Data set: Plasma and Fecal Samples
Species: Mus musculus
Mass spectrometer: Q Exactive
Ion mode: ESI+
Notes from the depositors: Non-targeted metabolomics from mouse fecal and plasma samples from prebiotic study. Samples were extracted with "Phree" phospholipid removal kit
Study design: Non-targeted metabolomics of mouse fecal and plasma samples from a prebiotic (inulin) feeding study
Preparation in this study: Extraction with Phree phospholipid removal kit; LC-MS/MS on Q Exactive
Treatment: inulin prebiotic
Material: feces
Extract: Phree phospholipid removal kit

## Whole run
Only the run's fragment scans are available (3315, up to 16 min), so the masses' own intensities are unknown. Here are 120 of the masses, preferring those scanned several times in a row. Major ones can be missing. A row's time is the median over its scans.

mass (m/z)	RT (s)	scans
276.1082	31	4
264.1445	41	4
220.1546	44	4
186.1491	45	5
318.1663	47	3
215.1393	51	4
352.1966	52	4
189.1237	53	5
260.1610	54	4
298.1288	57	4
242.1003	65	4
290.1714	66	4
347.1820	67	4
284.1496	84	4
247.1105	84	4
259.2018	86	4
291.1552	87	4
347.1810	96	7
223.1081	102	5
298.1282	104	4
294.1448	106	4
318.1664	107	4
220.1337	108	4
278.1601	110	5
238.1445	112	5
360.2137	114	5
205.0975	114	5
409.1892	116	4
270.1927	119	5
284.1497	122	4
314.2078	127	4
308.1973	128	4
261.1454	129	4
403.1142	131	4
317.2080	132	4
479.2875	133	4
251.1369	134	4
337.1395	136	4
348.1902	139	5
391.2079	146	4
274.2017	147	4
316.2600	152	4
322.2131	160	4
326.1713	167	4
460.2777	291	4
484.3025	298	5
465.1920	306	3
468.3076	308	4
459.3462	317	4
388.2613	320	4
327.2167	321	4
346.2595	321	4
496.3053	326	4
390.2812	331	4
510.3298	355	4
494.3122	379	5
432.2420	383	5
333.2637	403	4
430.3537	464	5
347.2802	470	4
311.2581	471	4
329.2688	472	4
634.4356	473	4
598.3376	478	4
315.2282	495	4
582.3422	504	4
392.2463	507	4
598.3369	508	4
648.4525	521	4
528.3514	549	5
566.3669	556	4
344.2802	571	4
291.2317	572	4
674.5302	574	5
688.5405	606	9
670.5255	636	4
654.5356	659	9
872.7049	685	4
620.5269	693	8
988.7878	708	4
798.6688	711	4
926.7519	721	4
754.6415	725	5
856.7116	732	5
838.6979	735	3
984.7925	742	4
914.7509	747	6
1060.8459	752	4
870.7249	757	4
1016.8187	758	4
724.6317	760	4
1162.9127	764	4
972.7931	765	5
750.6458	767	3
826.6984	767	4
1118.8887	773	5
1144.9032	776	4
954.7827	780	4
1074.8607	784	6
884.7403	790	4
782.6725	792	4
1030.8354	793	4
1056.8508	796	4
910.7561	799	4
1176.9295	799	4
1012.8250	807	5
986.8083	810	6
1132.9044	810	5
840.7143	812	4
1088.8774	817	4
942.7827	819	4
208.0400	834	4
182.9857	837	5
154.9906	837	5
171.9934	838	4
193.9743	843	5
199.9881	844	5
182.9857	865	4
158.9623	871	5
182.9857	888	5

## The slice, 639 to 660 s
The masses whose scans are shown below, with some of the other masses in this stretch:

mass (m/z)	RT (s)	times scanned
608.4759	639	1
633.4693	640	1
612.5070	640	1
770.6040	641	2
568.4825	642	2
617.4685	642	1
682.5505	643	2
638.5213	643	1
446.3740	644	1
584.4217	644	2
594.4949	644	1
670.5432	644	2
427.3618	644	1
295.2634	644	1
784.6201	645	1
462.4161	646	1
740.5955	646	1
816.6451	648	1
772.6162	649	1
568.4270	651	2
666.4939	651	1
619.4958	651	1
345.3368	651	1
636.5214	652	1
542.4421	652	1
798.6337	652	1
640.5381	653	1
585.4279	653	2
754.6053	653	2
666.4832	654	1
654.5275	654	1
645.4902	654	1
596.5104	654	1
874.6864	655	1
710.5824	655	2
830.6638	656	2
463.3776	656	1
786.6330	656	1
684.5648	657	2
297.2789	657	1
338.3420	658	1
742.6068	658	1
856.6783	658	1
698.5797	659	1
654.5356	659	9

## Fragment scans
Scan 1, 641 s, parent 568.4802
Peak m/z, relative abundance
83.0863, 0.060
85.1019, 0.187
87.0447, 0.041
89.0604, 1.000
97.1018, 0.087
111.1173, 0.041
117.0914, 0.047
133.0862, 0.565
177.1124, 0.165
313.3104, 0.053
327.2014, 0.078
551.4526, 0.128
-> [M+NH4]+ of C30H62O8; a weak lead is CCCCCCCCCCCCCCCCOCCOCCOCCOCCOCCOCCOCCO or something close to it. Likely class: Organooxygen compounds.
Peaks: 83.0863 C6H11+; 85.1019 C6H13+; 87.0447 C4H7O2+; 97.1018 C7H13+; 111.1173 C8H15+; 117.0914 C6H13O2+; 327.2014 C14H31O8+; 551.4526 C30H63O8+ (NH3 lost)

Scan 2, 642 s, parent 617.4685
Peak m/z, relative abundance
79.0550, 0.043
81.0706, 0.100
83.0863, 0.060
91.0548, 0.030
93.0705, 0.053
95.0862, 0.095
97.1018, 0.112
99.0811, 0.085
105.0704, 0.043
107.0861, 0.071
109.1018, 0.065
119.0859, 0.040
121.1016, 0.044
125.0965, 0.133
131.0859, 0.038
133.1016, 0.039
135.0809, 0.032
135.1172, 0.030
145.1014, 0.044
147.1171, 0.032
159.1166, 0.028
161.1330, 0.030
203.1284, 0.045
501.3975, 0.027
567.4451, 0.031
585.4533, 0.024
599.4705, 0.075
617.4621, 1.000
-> Low-mass fragments fit 161.1330 C12H17+, 159.1166 C12H15+, 147.1171 C11H15+, 145.1014 C11H13+, 135.1172 C10H15+, 135.0809 C9H11O+, 133.1016 C10H13+, 131.0859 C10H11+, 125.0965 C8H13O+, 121.1016 C9H13+, 119.0859 C9H11+, 109.1018 C8H13+, 107.0861 C8H11+, 105.0704 C8H9+, 99.0811 C6H11O+, 97.1018 C7H13+, 95.0862 C7H11+, 93.0705 C7H9+, 91.0548 C7H7+, 83.0863 C6H11+, 81.0706 C6H9+, 79.0550 C6H7+. Possible markers: 91.0548 (benzyl or tropylium). Candidate ion formulas, none certain: C40H61N2O3+ 0.37.

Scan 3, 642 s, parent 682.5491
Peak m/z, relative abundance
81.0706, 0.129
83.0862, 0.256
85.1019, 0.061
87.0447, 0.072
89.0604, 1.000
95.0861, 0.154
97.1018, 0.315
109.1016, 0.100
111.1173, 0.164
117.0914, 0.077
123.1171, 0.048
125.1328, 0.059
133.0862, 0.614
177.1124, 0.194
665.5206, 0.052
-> [M+NH4]+ of C36H72O10; a weak lead is CCCCCCCCC=CCCCCCCCCOCCOCCOCCOCCOCCOCCOCCOCCOCCO or something close to it. Likely class: Organooxygen compounds.
Peaks: 81.0706 C6H9+; 83.0862 C6H11+; 85.1019 C6H13+; 87.0447 C4H7O2+; 95.0861 C7H11+; 97.1018 C7H13+; 109.1016 C8H13+; 111.1173 C8H15+; 117.0914 C6H13O2+; 123.1171 C9H15+; 125.1328 C9H17+; 665.5206 C36H73O10+ (NH3 lost)

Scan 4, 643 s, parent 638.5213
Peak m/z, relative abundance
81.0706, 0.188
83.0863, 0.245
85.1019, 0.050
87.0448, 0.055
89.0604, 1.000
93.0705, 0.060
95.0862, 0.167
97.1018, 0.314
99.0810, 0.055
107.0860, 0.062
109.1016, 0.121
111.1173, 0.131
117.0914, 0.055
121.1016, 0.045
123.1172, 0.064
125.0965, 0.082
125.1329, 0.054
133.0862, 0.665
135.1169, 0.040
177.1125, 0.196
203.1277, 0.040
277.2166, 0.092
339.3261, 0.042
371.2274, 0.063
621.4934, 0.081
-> Ion C34H72NO9+, likely [M+NH4]+ of C34H68O9; structure open. Likely class: Organooxygen compounds. This scan alone may not settle the call.
Peaks: 81.0706 C6H9+; 83.0863 C6H11+; 85.1019 C6H13+; 87.0448 C4H7O2+; 93.0705 C7H9+; 95.0862 C7H11+; 97.1018 C7H13+; 99.0810 C6H11O+; 107.0860 C8H11+; 109.1016 C8H13+; 111.1173 C8H15+; 117.0914 C6H13O2+; 121.1016 C9H13+; 123.1172 C9H15+; 125.0965 C8H13O+; 125.1329 C9H17+; 135.1169 C10H15+; 203.1277 C10H19O4+; 277.2166 C18H29O2+; 339.3261 C22H43O2+; 371.2274 C16H35O9+; 621.4934 C34H69O9+ (NH3 lost)
Possible structures for C34H68O9 [M+NH4]+ (probability): CCCCCCCCC=CCCCCCCCCOCCOCCOCCOCCOCCOCCOCCOCCO: 0.43; CCCCCCCCC=CCCCCCCCCC(O)COCCOCCOCCOCCOCCOCCOCCO: 0.05; none of these: 0.52

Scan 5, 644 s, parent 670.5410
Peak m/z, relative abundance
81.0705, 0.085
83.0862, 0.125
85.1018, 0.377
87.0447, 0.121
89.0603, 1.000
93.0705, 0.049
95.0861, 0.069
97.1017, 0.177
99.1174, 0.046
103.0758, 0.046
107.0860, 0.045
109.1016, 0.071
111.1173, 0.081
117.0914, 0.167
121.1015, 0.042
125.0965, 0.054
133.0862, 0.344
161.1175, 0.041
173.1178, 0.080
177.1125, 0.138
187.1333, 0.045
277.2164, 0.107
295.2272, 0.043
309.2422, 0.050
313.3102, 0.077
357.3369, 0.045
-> Low-mass fragments fit 173.1178 C9H17O3+, 133.0862 C6H13O3+, 125.0965 C8H13O+, 117.0914 C6H13O2+, 111.1173 C8H15+, 109.1016 C8H13+, 97.1017 C7H13+, 95.0861 C7H11+, 89.0603 C4H9O2+, 87.0447 C4H7O2+, 85.1018 C6H13+, 83.0862 C6H11+, 81.0705 C6H9+. Possible markers: 133.0862 (polyethylene glycol unit), 89.0603 (polyethylene glycol unit).

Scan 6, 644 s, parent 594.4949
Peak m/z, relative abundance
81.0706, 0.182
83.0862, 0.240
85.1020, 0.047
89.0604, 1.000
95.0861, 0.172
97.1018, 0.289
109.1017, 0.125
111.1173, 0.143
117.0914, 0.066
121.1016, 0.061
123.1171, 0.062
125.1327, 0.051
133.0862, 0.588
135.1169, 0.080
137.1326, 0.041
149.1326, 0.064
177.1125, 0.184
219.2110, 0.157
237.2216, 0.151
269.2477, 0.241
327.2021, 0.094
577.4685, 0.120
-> [M+NH4]+ of C32H64O8; a weak lead is CCCCCCCCC=CCCCCCCCCOCCOCCOCCOCCOCCOCCOCCO or something close to it. Likely class: Organooxygen compounds.
Peaks: 81.0706 C6H9+; 83.0862 C6H11+; 85.1020 C6H13+; 95.0861 C7H11+; 97.1018 C7H13+; 109.1017 C8H13+; 111.1173 C8H15+; 117.0914 C6H13O2+; 121.1016 C9H13+; 123.1171 C9H15+; 125.1327 C9H17+; 135.1169 C10H15+; 137.1326 C10H17+; 149.1326 C11H17+; 219.2110 C16H27+; 237.2216 C16H29O+; 269.2477 C17H33O2+; 327.2021 C14H31O8+; 577.4685 C32H65O8+ (NH3 lost)

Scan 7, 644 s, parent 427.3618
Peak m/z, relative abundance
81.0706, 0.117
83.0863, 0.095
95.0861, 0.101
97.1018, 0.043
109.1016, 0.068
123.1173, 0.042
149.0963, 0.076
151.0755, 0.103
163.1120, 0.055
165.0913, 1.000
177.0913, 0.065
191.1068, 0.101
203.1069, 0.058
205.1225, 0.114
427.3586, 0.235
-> Low-mass fragments fit 163.1120 C11H15O+, 149.0963 C10H13O+, 109.1016 C8H13+, 95.0861 C7H11+, 83.0863 C6H11+, 81.0706 C6H9+.

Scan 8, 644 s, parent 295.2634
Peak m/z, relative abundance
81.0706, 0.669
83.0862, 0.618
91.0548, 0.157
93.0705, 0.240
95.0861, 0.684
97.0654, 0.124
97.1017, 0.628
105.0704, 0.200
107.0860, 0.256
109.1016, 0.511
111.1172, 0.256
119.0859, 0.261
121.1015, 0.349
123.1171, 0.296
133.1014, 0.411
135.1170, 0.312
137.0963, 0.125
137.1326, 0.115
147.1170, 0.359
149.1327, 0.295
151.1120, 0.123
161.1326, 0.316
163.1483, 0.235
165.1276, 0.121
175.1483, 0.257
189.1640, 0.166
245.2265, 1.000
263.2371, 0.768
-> Tentatively the lipid FA 18:1;O methyl ester (C19H36O3, [M+H-H2O]+).
Peaks: 81.0706 C6H9+; 83.0862 C6H11+; 91.0548 C7H7+; 93.0705 C7H9+; 95.0861 C7H11+; 97.0654 C6H9O+; 97.1017 C7H13+; 105.0704 C8H9+; 107.0860 C8H11+; 109.1016 C8H13+; 111.1172 C8H15+; 119.0859 C9H11+; 121.1015 C9H13+; 123.1171 C9H15+; 133.1014 C10H13+; 135.1170 C10H15+; 137.0963 C9H13O+; 137.1326 C10H17+; 147.1170 C11H15+; 149.1327 C11H17+; 151.1120 C10H15O+; 161.1326 C12H17+; 163.1483 C12H19+; 165.1276 C11H17O+; 245.2265 C18H29+; 263.2371 C18H31O+ (CH4O lost)

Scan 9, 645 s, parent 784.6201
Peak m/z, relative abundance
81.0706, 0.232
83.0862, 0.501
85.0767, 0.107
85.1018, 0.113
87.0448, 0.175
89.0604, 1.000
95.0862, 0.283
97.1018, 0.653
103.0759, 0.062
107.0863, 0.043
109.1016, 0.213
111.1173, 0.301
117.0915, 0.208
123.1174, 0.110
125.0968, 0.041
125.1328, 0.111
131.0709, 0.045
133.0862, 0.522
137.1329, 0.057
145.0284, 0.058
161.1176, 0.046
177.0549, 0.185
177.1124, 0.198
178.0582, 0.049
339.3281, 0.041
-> Low-mass fragments fit 137.1329 C10H17+, 133.0862 C6H13O3+, 125.1328 C9H17+, 123.1174 C9H15+, 117.0915 C6H13O2+, 111.1173 C8H15+, 109.1016 C8H13+, 103.0759 C5H11O2+, 97.1018 C7H13+, 95.0862 C7H11+, 89.0604 C4H9O2+, 87.0448 C4H7O2+, 85.1018 C6H13+, 85.0767 C4H9N2+, 83.0862 C6H11+, 81.0706 C6H9+. Possible markers: 133.0862 (polyethylene glycol unit), 89.0604 (polyethylene glycol unit).

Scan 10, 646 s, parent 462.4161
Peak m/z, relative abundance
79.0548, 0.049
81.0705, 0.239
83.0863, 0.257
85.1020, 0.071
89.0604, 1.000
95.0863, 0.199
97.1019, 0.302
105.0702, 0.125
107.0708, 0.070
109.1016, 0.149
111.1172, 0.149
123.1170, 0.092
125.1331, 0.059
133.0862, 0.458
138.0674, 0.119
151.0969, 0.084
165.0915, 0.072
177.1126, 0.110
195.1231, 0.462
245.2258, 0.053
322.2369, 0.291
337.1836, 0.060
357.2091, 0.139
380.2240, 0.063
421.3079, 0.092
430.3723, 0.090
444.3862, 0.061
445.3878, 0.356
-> Low-mass fragments fit 151.0969 C6H15O4+, 133.0862 C6H13O3+, 125.1331 C9H17+, 123.1170 C9H15+, 111.1172 C8H15+, 109.1016 C8H13+, 107.0708 C4H11O3+, 105.0702 C8H9+, 97.1019 C7H13+, 95.0863 C7H11+, 89.0604 C4H9O2+, 85.1020 C6H13+, 83.0863 C6H11+, 81.0705 C6H9+. Possible markers: 133.0862 (polyethylene glycol unit), 89.0604 (polyethylene glycol unit).

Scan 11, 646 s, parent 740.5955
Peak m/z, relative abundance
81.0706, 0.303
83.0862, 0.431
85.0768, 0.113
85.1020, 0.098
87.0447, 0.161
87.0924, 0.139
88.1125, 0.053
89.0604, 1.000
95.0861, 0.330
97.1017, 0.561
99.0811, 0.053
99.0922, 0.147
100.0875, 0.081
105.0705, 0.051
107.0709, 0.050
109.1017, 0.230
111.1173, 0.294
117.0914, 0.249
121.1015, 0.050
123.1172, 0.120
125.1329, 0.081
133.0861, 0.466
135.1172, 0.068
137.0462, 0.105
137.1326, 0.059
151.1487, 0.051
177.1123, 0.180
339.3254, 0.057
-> Low-mass fragments fit 151.1487 C11H19+, 137.1326 C10H17+, 137.0462 C5H5N4O+, 135.1172 C10H15+, 133.0861 C6H13O3+, 125.1329 C9H17+, 123.1172 C9H15+, 121.1015 C9H13+, 117.0914 C6H13O2+, 111.1173 C8H15+, 109.1017 C8H13+, 105.0705 C8H9+, 99.0922 C5H11N2+, 99.0811 C6H11O+, 97.1017 C7H13+, 95.0861 C7H11+, 89.0604 C4H9O2+, 88.1125 C5H14N+, 87.0924 C4H11N2+, 87.0447 C4H7O2+, 85.1020 C6H13+, 85.0768 C4H9N2+, 83.0862 C6H11+, 81.0706 C6H9+. Possible markers: 133.0861 (polyethylene glycol unit), 89.0604 (polyethylene glycol unit).

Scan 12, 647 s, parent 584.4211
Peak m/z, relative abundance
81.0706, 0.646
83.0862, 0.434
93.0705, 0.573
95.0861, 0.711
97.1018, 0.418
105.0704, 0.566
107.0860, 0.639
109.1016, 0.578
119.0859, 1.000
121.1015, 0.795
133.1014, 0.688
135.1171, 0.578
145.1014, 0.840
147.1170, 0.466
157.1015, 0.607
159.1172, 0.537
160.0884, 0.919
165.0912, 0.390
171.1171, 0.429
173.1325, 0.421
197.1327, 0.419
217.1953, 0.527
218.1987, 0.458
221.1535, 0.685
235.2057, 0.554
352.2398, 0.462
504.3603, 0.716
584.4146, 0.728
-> Low-mass fragments fit 173.1325 C13H17+, 171.1171 C13H15+, 159.1172 C12H15+, 157.1015 C12H13+, 147.1170 C11H15+, 145.1014 C11H13+, 135.1171 C10H15+, 133.1014 C10H13+, 121.1015 C9H13+, 119.0859 C9H11+, 109.1016 C8H13+, 107.0860 C8H11+, 105.0704 C8H9+, 97.1018 C7H13+, 95.0861 C7H11+, 93.0705 C7H9+, 83.0862 C6H11+, 81.0706 C6H9+. Candidate ion formulas, none certain: C38H54N3O2+ 0.25.

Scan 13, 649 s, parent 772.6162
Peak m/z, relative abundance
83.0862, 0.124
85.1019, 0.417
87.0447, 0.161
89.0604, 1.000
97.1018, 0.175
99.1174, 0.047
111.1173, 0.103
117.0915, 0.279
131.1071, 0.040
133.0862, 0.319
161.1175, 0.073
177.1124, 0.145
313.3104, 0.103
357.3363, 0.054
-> [M+NH4]+ of C40H82O12; a weak lead is CCCCCCCCCCCCCCCCCCOCCOCCOCCOCCOCCOCCOCCOCCOCCOCCOCCO or something close to it. Likely class: Organooxygen compounds.
Peaks: 83.0862 C6H11+; 85.1019 C6H13+; 87.0447 C4H7O2+; 89.0604 C4H9O2+; 97.1018 C7H13+; 99.1174 C7H15+; 111.1173 C8H15+; 117.0915 C6H13O2+; 131.1071 C7H15O2+; 133.0862 C6H13O3+; 161.1175 C8H17O3+; 177.1124 C8H17O4+; 313.3104 C20H41O2+; 357.3363 C22H45O3+

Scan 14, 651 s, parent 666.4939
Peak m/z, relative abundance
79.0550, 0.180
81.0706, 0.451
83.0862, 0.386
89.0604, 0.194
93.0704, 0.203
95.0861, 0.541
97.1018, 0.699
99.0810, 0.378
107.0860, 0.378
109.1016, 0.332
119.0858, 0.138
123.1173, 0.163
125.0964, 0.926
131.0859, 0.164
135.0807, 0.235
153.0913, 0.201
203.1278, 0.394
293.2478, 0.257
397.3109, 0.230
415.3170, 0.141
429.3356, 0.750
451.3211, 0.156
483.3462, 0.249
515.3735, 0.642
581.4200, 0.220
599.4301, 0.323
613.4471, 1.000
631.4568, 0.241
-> Mass differences fit H2O + NH3 to 631.4568. Low-mass fragments fit 135.0807 C9H11O+, 131.0859 C10H11+, 125.0964 C8H13O+, 123.1173 C9H15+, 119.0858 C9H11+, 109.1016 C8H13+, 107.0860 C8H11+, 99.0810 C6H11O+, 97.1018 C7H13+, 95.0861 C7H11+, 93.0704 C7H9+, 89.0604 C4H9O2+, 83.0862 C6H11+, 81.0706 C6H9+, 79.0550 C6H7+. Possible markers: 89.0604 (polyethylene glycol unit).

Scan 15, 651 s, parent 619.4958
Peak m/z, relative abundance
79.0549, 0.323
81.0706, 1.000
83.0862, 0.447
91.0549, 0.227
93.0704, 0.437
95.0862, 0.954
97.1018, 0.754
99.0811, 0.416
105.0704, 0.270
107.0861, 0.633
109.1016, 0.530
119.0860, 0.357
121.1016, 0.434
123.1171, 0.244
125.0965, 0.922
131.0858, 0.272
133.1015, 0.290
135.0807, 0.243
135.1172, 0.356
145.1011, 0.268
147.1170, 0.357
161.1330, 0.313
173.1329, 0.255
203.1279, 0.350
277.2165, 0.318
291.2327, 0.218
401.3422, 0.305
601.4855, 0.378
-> Mass differences fit H2O to 601.4855. Candidate ion formulas, none certain: C38H67O6+ 0.68. Top candidate: [M+H]+ of C38H66O6. Under C38H67O6+: fragment formulas: 601.4855 C38H65O5+, 401.3422 C27H45O2+, 291.2327 C19H31O2+, 277.2165 C18H29O2+, 203.1279 C10H19O4+, 173.1329 C13H17+, 161.1330 C12H17+, 147.1170 C11H15+, 145.1011 C11H13+, 135.1172 C10H15+, 135.0807 C9H11O+, 133.1015 C10H13+, 131.0858 C10H11+, 125.0965 C8H13O+, 123.1171 C9H15+, 121.1016 C9H13+, 119.0860 C9H11+, 109.1016 C8H13+, 107.0861 C8H11+, 105.0704 C8H9+, 99.0811 C6H11O+, 97.1018 C7H13+, 95.0862 C7H11+, 93.0704 C7H9+, 91.0549 C7H7+, 83.0862 C6H11+, 81.0706 C6H9+, 79.0549 C6H7+.

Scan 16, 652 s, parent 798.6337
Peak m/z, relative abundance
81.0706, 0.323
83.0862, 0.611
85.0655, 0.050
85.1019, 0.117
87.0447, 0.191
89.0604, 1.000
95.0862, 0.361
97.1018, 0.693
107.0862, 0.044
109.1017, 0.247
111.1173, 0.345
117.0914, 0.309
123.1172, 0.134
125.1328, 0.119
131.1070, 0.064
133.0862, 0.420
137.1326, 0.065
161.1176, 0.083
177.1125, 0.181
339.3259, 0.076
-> Best ion formula, uncertain: C42H88NO12+.
Peaks: 81.0706 C6H9+; 83.0862 C6H11+; 85.0655 C5H9O+; 85.1019 C6H13+; 87.0447 C4H7O2+; 95.0862 C7H11+; 97.1018 C7H13+; 107.0862 C8H11+; 109.1017 C8H13+; 111.1173 C8H15+; 117.0914 C6H13O2+; 123.1172 C9H15+; 125.1328 C9H17+; 131.1070 C7H15O2+; 137.1326 C10H17+; 161.1176 C8H17O3+; 339.3259 C22H43O2+

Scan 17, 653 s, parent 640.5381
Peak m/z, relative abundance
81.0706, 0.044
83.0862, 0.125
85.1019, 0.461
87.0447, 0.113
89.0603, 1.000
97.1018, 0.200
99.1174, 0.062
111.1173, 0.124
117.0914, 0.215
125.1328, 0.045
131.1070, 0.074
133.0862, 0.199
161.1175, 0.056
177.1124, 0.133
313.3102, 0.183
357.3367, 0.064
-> [M+NH4]+ of C34H70O9; a weak lead is CCCCCCCCCCCCCCCOCC(C)OCC(C)OCC(C)OCCOCCOCCOCCOCCO or something close to it. Likely class: Organooxygen compounds. This scan alone may not settle the call.
Peaks: 81.0706 C6H9+; 83.0862 C6H11+; 85.1019 C6H13+; 87.0447 C4H7O2+; 97.1018 C7H13+; 99.1174 C7H15+; 111.1173 C8H15+; 117.0914 C6H13O2+; 125.1328 C9H17+; 131.1070 C7H15O2+; 161.1175 C8H17O3+; 313.3102 C20H41O2+

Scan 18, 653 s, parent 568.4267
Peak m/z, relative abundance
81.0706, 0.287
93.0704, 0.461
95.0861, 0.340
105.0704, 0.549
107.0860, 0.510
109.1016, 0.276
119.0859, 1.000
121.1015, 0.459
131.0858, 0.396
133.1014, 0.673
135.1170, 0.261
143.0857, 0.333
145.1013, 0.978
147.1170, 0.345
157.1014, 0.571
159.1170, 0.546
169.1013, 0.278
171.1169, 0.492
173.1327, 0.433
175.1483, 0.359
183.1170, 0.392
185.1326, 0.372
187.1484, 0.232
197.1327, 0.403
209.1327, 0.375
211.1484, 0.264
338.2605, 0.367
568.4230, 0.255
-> Low-mass fragments fit 173.1327 C13H17+, 171.1169 C13H15+, 169.1013 C13H13+, 159.1170 C12H15+, 157.1014 C12H13+, 147.1170 C11H15+, 145.1013 C11H13+, 143.0857 C11H11+, 135.1170 C10H15+, 133.1014 C10H13+, 131.0858 C10H11+, 121.1015 C9H13+, 119.0859 C9H11+, 109.1016 C8H13+, 107.0860 C8H11+, 105.0704 C8H9+, 95.0861 C7H11+, 93.0704 C7H9+, 81.0706 C6H9+. Candidate ion formulas, none certain: C38H54N3O+ 0.35.

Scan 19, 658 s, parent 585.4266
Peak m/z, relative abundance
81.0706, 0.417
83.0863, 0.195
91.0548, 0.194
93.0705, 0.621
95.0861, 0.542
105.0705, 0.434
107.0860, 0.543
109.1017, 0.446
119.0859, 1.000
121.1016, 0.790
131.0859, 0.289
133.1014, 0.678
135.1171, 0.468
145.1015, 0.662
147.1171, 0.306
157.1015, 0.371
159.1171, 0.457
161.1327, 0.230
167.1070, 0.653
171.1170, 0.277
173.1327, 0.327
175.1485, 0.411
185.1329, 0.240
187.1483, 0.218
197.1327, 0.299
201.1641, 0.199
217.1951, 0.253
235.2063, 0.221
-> Low-mass fragments fit 173.1327 C13H17+, 171.1170 C13H15+, 161.1327 C12H17+, 159.1171 C12H15+, 157.1015 C12H13+, 147.1171 C11H15+, 145.1015 C11H13+, 135.1171 C10H15+, 133.1014 C10H13+, 131.0859 C10H11+, 121.1016 C9H13+, 119.0859 C9H11+, 109.1017 C8H13+, 107.0860 C8H11+, 105.0705 C8H9+, 95.0861 C7H11+, 93.0705 C7H9+, 91.0548 C7H7+, 83.0863 C6H11+, 81.0706 C6H9+. Possible markers: 91.0548 (benzyl or tropylium).

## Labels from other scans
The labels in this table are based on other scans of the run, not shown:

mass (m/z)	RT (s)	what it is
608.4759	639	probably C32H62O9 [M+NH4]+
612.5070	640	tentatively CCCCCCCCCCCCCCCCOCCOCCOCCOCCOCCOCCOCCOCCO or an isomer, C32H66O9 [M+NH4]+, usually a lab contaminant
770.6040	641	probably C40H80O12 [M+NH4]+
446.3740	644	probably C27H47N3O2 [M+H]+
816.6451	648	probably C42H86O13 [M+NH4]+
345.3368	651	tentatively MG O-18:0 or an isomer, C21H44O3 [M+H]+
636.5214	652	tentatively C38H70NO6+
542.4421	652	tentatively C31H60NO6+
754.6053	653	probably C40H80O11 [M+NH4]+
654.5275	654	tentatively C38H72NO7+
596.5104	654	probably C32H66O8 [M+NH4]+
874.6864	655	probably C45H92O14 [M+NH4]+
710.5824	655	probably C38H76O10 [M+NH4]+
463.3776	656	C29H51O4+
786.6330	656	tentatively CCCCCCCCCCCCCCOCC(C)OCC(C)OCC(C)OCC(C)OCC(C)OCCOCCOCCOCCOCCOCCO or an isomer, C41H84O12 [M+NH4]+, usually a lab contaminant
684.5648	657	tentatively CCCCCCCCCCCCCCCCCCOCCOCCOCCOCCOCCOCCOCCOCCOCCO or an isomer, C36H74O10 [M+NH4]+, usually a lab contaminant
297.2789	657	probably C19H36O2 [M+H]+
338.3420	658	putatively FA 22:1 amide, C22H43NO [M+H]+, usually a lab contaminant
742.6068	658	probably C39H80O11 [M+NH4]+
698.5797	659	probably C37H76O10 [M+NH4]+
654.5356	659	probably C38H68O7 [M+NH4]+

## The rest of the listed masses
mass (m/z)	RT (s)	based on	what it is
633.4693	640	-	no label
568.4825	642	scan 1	tentatively CCCCCCCCCCCCCCCCOCCOCCOCCOCCOCCOCCOCCO or an isomer, C30H62O8 [M+NH4]+, usually a lab contaminant
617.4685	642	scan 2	no label
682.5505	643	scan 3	tentatively CCCCCCCCC=CCCCCCCCCOCCOCCOCCOCCOCCOCCOCCOCCOCCO or an isomer, C36H72O10 [M+NH4]+, usually a lab contaminant
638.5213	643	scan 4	probably C34H68O9 [M+NH4]+
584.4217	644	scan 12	no label
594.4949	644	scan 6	tentatively CCCCCCCCC=CCCCCCCCCOCCOCCOCCOCCOCCOCCOCCO or an isomer, C32H64O8 [M+NH4]+, usually a lab contaminant
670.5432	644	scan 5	no label
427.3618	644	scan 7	no label
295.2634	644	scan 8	tentatively FA 18:1;O methyl ester, C19H36O3 [M+H-H2O]+
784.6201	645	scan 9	no label
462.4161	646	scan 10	no label
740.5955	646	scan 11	no label
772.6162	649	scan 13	tentatively CCCCCCCCCCCCCCCCCCOCCOCCOCCOCCOCCOCCOCCOCCOCCOCCOCCO or an isomer, C40H82O12 [M+NH4]+, usually a lab contaminant
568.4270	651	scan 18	no label
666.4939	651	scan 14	no label
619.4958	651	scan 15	no label
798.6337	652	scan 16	tentatively C42H88NO12+
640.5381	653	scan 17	tentatively CCCCCCCCCCCCCCCOCC(C)OCC(C)OCC(C)OCCOCCOCCOCCOCCO or an isomer, C34H70O9 [M+NH4]+, usually a lab contaminant
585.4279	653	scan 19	no label
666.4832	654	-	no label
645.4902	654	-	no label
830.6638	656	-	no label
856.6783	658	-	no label